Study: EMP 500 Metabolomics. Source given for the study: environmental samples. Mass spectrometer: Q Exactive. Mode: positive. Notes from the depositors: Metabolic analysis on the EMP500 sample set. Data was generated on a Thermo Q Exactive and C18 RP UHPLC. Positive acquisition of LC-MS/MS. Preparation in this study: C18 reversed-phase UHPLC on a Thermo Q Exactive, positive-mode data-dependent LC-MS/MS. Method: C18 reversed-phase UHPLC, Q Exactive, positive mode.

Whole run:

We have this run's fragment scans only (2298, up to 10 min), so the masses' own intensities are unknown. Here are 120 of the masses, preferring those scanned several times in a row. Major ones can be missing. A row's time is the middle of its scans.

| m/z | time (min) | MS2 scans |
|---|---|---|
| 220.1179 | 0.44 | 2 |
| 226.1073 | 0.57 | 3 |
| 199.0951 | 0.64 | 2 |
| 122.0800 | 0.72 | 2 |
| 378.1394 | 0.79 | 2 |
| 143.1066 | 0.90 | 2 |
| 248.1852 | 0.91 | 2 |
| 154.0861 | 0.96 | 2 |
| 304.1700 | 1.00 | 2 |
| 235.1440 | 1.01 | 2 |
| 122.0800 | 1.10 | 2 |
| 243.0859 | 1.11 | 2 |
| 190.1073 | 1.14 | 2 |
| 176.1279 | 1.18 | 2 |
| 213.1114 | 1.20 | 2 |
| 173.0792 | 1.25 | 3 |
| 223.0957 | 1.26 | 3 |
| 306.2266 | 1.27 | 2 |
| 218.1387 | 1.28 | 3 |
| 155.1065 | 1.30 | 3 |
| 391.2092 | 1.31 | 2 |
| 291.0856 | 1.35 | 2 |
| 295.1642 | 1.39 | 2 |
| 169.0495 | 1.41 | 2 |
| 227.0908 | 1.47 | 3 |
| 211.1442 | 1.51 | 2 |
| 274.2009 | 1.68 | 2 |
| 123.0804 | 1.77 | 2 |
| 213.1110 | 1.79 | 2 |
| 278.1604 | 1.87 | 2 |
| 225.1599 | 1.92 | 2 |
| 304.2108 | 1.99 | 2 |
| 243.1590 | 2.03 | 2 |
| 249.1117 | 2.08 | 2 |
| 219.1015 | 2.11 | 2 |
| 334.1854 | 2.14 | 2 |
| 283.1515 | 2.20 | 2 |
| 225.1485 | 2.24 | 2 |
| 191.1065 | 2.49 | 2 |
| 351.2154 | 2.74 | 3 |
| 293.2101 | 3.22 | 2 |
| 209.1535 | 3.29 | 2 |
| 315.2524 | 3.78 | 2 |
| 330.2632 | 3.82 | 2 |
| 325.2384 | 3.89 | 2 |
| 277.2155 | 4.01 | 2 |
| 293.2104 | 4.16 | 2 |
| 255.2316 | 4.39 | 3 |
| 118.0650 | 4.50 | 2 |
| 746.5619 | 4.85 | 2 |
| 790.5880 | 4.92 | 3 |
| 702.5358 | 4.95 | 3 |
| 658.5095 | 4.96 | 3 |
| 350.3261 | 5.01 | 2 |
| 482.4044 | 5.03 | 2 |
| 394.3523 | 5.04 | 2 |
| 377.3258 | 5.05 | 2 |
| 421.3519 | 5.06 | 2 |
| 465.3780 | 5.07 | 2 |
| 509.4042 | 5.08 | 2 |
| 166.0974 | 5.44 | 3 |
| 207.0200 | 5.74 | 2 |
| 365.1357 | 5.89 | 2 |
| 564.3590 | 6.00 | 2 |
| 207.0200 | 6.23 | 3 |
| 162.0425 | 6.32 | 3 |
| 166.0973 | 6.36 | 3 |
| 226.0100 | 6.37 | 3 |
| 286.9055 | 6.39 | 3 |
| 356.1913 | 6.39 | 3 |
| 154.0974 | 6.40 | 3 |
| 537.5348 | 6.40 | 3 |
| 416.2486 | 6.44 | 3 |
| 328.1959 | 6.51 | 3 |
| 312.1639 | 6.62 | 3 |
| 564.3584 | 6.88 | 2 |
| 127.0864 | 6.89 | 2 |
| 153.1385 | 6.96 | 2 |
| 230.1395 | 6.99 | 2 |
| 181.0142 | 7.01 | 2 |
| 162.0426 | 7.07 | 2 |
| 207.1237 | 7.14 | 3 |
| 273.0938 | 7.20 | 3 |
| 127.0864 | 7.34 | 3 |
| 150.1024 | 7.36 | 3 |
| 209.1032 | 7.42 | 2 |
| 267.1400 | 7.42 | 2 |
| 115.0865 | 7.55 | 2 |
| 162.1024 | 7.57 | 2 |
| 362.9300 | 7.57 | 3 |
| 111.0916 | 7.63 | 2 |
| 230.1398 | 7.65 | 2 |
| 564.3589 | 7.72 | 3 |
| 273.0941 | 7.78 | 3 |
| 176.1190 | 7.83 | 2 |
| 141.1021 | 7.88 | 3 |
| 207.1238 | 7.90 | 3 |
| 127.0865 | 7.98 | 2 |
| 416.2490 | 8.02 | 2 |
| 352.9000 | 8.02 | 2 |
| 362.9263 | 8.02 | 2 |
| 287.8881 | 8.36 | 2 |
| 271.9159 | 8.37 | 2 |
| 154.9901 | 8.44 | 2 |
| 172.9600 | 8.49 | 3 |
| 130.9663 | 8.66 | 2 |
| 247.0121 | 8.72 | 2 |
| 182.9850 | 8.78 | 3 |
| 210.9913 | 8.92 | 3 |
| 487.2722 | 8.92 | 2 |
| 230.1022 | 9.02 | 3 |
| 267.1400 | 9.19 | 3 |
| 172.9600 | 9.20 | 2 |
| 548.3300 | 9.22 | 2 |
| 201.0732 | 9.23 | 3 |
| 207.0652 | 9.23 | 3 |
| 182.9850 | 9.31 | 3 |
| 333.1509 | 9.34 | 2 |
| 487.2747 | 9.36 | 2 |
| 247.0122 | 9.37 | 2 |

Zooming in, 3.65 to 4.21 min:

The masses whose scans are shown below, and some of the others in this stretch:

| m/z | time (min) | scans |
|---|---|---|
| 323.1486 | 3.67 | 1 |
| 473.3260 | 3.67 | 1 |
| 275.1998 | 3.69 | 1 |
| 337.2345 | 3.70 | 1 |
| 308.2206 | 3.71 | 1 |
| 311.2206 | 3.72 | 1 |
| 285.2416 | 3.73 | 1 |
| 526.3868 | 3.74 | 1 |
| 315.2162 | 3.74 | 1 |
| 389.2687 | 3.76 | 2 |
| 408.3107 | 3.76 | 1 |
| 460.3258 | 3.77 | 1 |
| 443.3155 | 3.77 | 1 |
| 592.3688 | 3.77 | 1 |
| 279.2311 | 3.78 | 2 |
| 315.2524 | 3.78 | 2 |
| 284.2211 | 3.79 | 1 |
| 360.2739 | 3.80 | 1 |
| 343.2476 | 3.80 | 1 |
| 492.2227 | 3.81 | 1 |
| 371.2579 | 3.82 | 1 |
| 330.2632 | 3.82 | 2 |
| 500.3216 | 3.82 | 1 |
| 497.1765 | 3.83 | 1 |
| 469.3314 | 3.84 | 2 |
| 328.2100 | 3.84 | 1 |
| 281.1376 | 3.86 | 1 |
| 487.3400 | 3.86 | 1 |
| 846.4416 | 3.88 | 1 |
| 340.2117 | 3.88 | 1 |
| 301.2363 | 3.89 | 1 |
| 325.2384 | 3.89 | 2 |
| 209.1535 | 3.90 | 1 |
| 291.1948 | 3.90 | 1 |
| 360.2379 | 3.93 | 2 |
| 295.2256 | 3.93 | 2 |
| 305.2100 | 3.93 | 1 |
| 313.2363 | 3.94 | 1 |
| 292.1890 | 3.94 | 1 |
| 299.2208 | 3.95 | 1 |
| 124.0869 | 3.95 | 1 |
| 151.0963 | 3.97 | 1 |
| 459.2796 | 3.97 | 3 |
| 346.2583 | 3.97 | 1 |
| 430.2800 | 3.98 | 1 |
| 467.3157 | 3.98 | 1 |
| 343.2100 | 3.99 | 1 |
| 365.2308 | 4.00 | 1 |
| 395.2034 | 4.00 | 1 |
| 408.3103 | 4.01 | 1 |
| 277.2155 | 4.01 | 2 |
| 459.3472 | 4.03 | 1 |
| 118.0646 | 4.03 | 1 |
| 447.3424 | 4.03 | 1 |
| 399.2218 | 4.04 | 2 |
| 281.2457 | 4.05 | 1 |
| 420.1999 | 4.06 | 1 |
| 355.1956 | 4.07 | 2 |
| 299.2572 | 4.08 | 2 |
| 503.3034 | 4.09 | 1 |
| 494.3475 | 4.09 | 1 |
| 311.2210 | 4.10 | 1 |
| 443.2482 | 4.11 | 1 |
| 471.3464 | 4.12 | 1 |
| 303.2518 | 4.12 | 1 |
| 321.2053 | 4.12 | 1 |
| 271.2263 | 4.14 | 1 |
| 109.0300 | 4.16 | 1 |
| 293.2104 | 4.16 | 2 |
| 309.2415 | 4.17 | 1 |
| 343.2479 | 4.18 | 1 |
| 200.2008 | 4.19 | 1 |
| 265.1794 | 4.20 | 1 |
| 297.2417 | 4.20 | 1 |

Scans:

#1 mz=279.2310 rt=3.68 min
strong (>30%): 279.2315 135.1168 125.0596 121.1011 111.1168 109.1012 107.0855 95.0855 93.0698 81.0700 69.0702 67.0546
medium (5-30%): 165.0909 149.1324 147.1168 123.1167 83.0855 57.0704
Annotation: Ion formula C18H31O2+; adduct and structure open.

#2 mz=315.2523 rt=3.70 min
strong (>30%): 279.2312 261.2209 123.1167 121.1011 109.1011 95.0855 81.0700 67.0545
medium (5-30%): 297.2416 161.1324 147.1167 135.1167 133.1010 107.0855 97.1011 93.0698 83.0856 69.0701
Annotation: Likely formula C18H34O4 ([M+H]+, ion C18H35O4+).
Candidates for C18H34O4 [M+H]+, with the chance of each: 18-hydroxy-(9,10)-epoxy-octadecanoate, O=C(O)CCCCCCCC1OC1CCCCCCCCO 0.10; none of these 0.90

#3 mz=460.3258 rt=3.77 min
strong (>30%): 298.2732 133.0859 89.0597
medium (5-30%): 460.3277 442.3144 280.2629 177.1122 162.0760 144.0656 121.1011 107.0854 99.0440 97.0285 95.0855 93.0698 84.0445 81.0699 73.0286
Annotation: Tentative composition C24H46NO7+.

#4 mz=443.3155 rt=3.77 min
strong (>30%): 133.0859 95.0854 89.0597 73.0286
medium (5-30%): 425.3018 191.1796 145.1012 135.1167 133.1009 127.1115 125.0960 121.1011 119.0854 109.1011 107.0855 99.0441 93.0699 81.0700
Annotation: Ion formula C28H43O4+; adduct and structure open.

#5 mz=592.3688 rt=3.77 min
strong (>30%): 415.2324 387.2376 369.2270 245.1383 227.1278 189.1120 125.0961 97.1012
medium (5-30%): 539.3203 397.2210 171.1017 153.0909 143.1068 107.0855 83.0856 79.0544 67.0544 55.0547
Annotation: Likely formula C29H50O11 ([M+NH4]+, ion C29H54NO11+).

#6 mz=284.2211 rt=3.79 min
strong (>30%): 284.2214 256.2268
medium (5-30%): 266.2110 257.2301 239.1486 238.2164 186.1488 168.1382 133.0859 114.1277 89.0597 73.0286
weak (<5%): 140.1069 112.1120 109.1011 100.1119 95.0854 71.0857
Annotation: Ion formula C16H30NO3+; adduct and structure open.

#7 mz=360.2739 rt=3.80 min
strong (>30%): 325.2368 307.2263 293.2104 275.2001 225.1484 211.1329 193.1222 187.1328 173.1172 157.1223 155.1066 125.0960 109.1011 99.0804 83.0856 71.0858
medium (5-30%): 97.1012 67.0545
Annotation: Likely formula C19H34O5 ([M+NH4]+, ion C19H38NO5+). Class: Fatty Acyls.

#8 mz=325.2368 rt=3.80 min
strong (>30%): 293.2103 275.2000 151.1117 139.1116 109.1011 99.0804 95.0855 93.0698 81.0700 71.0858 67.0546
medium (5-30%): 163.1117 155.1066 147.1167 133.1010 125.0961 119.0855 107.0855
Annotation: Ion formula C19H33O4+; adduct and structure open.

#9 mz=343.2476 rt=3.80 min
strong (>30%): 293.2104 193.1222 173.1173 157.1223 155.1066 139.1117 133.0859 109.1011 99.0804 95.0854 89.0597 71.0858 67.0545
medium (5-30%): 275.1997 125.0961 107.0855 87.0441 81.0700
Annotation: Elutes with scan 7, and together they fit one molecule, C19H34O5, as [M+NH4]+ there and [M+H]+ here. Tentatively the lipid FA 18:2;O3 methyl ester (C19H34O5, [M+H]+).

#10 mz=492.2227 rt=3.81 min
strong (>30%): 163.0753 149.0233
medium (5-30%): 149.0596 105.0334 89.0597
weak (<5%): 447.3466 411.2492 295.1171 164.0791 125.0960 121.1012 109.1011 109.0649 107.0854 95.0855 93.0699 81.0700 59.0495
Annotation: Likely formula C25H30O9 ([M+NH4]+, ion C25H34NO9+). Class: Benzene and substituted derivatives.

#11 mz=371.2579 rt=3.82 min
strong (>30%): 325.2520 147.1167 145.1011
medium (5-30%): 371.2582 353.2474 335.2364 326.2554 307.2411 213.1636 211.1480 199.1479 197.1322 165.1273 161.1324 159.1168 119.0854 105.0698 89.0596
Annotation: Ion formula C24H35O3+; adduct and structure open. Class: Steroids and steroid derivatives.

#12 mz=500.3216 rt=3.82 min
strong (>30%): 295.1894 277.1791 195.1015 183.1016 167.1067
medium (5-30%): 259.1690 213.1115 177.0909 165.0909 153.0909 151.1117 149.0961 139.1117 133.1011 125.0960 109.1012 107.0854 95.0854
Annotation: Likely formula C26H42O8 ([M+NH4]+, ion C26H46NO8+).

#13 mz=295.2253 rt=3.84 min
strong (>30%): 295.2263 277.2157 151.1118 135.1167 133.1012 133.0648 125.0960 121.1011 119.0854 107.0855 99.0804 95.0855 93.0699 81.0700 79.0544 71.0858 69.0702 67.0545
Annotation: Ion formula C18H31O3+; adduct and structure open.

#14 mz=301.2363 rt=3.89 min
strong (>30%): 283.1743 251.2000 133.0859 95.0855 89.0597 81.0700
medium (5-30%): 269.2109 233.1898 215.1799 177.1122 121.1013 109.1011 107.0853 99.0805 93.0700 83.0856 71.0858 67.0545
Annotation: Precursor loses CH4O to 269.2109. Likely formula C17H32O4 ([M+H]+, ion C17H33O4+).

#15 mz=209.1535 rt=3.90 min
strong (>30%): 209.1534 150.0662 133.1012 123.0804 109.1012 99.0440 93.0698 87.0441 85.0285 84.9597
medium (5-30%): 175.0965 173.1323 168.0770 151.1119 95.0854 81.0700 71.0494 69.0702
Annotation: Precursor loses 2 H2O to 173.1323. Likely formula C13H20O2 ([M+H]+, ion C13H21O2+).

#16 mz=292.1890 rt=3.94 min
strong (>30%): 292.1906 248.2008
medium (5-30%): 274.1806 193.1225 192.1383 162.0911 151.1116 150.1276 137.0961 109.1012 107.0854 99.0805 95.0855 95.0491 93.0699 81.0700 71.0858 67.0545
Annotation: Tentative composition C17H26NO3+.

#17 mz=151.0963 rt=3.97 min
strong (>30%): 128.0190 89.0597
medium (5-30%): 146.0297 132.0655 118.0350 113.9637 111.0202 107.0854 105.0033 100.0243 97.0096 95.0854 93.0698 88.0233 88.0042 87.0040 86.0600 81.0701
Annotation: Tentatively Triethylene glycol, OCCOCCOCCO (C6H14O4, [M+H]+).

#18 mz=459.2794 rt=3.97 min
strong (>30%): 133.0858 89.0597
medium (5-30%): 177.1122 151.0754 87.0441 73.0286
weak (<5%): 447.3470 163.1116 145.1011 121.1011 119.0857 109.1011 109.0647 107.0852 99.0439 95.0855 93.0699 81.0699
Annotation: Tentatively decaethylene glycol, OCCOCCOCCOCCOCCOCCOCCOCCOCCOCCO (C20H42O11, [M+H]+). Class: Organooxygen compounds.
Candidates for C20H42O11 [M+H]+, with the chance of each: decaethylene glycol, OCCOCCOCCOCCOCCOCCOCCOCCOCCOCCO 0.64; none of these 0.36

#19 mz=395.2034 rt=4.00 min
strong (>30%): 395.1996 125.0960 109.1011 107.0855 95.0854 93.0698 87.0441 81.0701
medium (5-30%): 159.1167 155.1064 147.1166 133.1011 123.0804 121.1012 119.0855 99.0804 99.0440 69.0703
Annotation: Small ions: 109.1011 C8H13+, 107.0855 C8H11+, 95.0854 C7H11+, 87.0441 C4H7O2+, 81.0701 C6H9+.

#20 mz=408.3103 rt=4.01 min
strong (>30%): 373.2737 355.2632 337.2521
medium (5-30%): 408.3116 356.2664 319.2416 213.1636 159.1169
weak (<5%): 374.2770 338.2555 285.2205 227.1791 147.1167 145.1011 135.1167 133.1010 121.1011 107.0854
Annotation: Precursor loses H2O + NH3 to 373.2737. [M+NH4]+ of C24H38O4; a weak lead is 7alpha-hydroxy-3-oxo-5beta-cholan-24-oate, CC(CCC(=O)O)C1CCC2C3C(O)CC4CC(=O)CCC4(C)C3CCC12C or something close to it. Class: Steroids and steroid derivatives.

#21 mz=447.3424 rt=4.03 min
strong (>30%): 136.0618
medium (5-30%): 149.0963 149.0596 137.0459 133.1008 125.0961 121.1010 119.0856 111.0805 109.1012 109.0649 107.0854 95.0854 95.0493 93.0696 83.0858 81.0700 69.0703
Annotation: Tentative composition C26H48NaO4+. This ion alone may not settle the call. Some main peaks are unassigned, so the spectrum may be mixed.

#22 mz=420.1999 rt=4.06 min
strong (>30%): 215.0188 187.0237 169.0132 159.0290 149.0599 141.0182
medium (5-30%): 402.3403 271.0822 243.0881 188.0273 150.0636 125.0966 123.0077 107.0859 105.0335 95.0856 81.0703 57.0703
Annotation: [M+NH4]+ of C22H26O7, probably 2-[2-[2-(2-benzoyloxyethoxy)ethoxy]ethoxy]ethyl benzoate, O=C(OCCOCCOCCOCCOC(=O)c1ccccc1)c1ccccc1. Class: Benzene and substituted derivatives.
Candidates for C22H26O7 [M+NH4]+, with the chance of each: 2-[2-[2-(2-benzoyloxyethoxy)ethoxy]ethoxy]ethyl benzoate, O=C(OCCOCCOCCOCCOC(=O)c1ccccc1)c1ccccc1 0.71; none of these 0.29

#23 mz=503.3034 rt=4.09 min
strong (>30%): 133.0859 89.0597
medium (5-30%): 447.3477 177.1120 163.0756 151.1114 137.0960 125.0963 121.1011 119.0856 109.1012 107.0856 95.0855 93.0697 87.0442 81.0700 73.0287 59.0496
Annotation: Tentatively undecaethylene glycol, OCCOCCOCCOCCOCCOCCOCCOCCOCCOCCOCCO (C22H46O12, [M+H]+).
Candidates for C22H46O12 [M+H]+, with the chance of each: undecaethylene glycol, OCCOCCOCCOCCOCCOCCOCCOCCOCCOCCOCCO 0.52; none of these 0.48

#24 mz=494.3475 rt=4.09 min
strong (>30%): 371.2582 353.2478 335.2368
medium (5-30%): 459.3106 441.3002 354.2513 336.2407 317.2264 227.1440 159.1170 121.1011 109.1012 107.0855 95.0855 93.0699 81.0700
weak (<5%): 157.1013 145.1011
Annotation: Precursor loses H2O + NH3 to 459.3106. Ion formula C28H48NO6+; adduct and structure open. Some main peaks are unassigned, so the spectrum may be mixed.

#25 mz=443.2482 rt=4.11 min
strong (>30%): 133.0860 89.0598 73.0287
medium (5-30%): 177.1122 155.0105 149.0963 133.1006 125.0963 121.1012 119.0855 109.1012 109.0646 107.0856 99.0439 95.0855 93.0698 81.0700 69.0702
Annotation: Likely formula C19H38O11 ([M+H]+, ion C19H39O11+).
Candidates for C19H38O11 [M+H]+, with the chance of each: O=C(O)CCOCCOCCOCCOCCOCCOCCOCCOCCO 0.11; O=COCCOCCOCCOCCOCCOCCOCCOCCOCCO (in silico) 0.03; none of these 0.86

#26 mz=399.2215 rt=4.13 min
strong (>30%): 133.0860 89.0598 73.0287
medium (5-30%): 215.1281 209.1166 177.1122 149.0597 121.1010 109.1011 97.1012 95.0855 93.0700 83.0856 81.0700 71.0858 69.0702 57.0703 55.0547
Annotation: Likely formula C17H34O10 ([M+H]+, ion C17H35O10+).
Candidates for C17H34O10 [M+H]+, with the chance of each: O=COCCOCCOCCOCCOCCOCCOCCOCCO (in silico) 0.17; O=C(O)CCOCCOCCOCCOCCOCCOCCOCCO 0.15; none of these 0.68

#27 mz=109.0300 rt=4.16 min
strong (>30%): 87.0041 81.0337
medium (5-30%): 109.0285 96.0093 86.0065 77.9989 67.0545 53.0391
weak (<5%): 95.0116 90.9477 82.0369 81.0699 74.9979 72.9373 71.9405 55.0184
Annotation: Likely formula C6H4O2 ([M+H]+, ion C6H5O2+). Some main peaks are unassigned, so the spectrum may be mixed.

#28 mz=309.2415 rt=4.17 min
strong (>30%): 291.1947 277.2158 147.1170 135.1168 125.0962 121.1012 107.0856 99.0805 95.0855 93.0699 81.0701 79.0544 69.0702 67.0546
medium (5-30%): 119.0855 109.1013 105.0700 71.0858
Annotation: Precursor loses CH4O to 277.2158. Tentatively the lipid FA 18:3;O methyl ester (C19H32O3, [M+H]+).

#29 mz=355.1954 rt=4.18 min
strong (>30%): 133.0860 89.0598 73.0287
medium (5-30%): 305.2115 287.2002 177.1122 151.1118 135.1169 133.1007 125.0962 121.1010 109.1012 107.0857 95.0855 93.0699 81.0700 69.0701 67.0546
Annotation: Likely formula C15H30O9 ([M+H]+, ion C15H31O9+).
Candidates for C15H30O9 [M+H]+, with the chance of each: O=COCCOCCOCCOCCOCCOCCOCCO (in silico) 0.13; O=C(O)CCOCCOCCOCCOCCOCCOCCO 0.07; none of these 0.80

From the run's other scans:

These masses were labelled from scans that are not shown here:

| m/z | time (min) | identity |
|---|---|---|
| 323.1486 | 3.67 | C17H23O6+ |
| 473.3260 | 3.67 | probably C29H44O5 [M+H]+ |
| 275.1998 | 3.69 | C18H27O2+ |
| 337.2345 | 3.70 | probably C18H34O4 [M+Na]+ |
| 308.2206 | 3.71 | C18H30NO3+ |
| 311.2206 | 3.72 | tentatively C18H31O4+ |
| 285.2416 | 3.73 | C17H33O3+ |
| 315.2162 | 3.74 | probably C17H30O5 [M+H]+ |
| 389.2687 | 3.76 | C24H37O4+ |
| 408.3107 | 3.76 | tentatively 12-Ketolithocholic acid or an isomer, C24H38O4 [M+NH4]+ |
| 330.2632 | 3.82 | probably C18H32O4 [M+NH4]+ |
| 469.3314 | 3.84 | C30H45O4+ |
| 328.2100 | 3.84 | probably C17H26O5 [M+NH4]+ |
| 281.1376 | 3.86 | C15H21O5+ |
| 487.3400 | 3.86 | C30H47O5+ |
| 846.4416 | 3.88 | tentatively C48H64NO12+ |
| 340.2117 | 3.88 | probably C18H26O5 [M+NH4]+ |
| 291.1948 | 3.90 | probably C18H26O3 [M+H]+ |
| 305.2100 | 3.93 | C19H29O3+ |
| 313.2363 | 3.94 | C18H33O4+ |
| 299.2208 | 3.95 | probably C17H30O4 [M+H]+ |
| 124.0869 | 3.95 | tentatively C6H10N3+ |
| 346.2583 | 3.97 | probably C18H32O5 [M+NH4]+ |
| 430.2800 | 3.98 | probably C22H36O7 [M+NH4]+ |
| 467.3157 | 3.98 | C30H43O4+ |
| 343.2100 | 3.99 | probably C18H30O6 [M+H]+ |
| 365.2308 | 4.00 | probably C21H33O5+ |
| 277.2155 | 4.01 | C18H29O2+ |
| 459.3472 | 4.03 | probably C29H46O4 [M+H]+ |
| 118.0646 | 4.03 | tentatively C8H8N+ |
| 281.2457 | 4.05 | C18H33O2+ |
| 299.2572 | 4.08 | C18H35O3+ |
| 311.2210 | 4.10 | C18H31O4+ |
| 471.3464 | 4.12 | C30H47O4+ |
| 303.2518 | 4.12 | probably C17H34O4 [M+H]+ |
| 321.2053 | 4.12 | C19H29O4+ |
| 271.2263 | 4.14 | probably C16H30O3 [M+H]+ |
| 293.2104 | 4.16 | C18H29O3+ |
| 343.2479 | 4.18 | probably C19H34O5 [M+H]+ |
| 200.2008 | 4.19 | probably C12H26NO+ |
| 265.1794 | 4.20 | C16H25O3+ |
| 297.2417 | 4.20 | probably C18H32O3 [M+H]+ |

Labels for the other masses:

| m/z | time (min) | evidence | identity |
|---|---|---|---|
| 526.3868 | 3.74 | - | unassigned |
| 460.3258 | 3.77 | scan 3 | tentatively C24H46NO7+ |
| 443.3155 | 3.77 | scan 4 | C28H43O4+ |
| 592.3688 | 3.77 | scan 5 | probably C29H50O11 [M+NH4]+ |
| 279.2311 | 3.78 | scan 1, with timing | probably [M+H-2H2O]+ of the molecule that gives 315.2524 (C18H34O4) |
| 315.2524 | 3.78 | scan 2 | probably C18H34O4 [M+H]+ |
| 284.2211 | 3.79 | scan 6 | C16H30NO3+ |
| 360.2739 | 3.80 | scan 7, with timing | probably [M+NH4]+ of the molecule that gives 343.2476 (tentatively FA 18:2;O3 methyl ester) |
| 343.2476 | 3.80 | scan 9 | tentatively FA 18:2;O3 methyl ester, C19H34O5 [M+H]+ |
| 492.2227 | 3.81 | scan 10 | probably C25H30O9 [M+NH4]+ |
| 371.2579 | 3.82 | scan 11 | C24H35O3+ |
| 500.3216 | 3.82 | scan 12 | probably C26H42O8 [M+NH4]+ |
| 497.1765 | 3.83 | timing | probably [M+Na]+ of the molecule that gives 492.2227 (C25H30O9) |
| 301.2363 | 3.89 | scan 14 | probably C17H32O4 [M+H]+ |
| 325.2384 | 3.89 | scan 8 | C19H33O4+ |
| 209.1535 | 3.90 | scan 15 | probably C13H20O2 [M+H]+ |
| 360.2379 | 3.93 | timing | probably [M+NH4]+ of the molecule that gives 343.2100 (C18H30O6) |
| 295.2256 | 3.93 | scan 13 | C18H31O3+ |
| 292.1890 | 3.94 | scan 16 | tentatively C17H26NO3+ |
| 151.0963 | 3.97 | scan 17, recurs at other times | tentatively Triethylene glycol, C6H14O4 [M+H]+, usually a lab contaminant (perhaps background, or a peak's tail) |
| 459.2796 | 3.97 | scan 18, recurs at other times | tentatively decaethylene glycol, C20H42O11 [M+H]+, usually a lab contaminant (perhaps background, or a peak's tail) |
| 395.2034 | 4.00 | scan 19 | unassigned |
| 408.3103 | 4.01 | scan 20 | tentatively 7alpha-hydroxy-3-oxo-5beta-cholan-24-oate or an isomer, C24H38O4 [M+NH4]+ |
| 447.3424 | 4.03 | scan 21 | tentatively C26H48NaO4+ (the spectrum may be mixed) |
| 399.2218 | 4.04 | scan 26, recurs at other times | probably C17H34O10 [M+H]+ (perhaps background, or a peak's tail) |
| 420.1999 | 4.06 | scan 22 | likely 2-[2-[2-(2-benzoyloxyethoxy)ethoxy]ethoxy]ethyl benzoate, C22H26O7 [M+NH4]+, usually a lab contaminant |
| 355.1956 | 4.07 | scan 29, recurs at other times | probably C15H30O9 [M+H]+ (perhaps background, or a peak's tail) |
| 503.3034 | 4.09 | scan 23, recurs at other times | tentatively undecaethylene glycol, C22H46O12 [M+H]+, usually a lab contaminant (perhaps background, or a peak's tail) |
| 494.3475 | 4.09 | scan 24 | probably C28H48NO6+ (the spectrum may be mixed) |
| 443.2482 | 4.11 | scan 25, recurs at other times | probably C19H38O11 [M+H]+ (perhaps background, or a peak's tail) |
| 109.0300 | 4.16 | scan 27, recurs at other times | probably C6H4O2 [M+H]+ (the spectrum may be mixed) (perhaps background, or a peak's tail) |
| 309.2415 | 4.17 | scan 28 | tentatively FA 18:3;O methyl ester, C19H32O3 [M+H]+ |

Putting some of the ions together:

- At 3.78 min, 2 masses probably come from one molecule, C18H34O4: 315.2524 [M+H]+ and 279.2311 [M+H-2H2O]+.
- At 3.80 min, 2 masses probably come from one molecule, tentatively FA 18:2;O3 methyl ester (C19H34O5): 343.2476 [M+H]+ and 360.2739 [M+NH4]+.
- At 3.81 min, 2 masses probably come from one molecule, C25H30O9: 492.2227 [M+NH4]+ and 497.1765 [M+Na]+.
- At 3.99 min, 2 masses probably come from one molecule, C18H30O6: 343.2100 [M+H]+ and 360.2379 [M+NH4]+.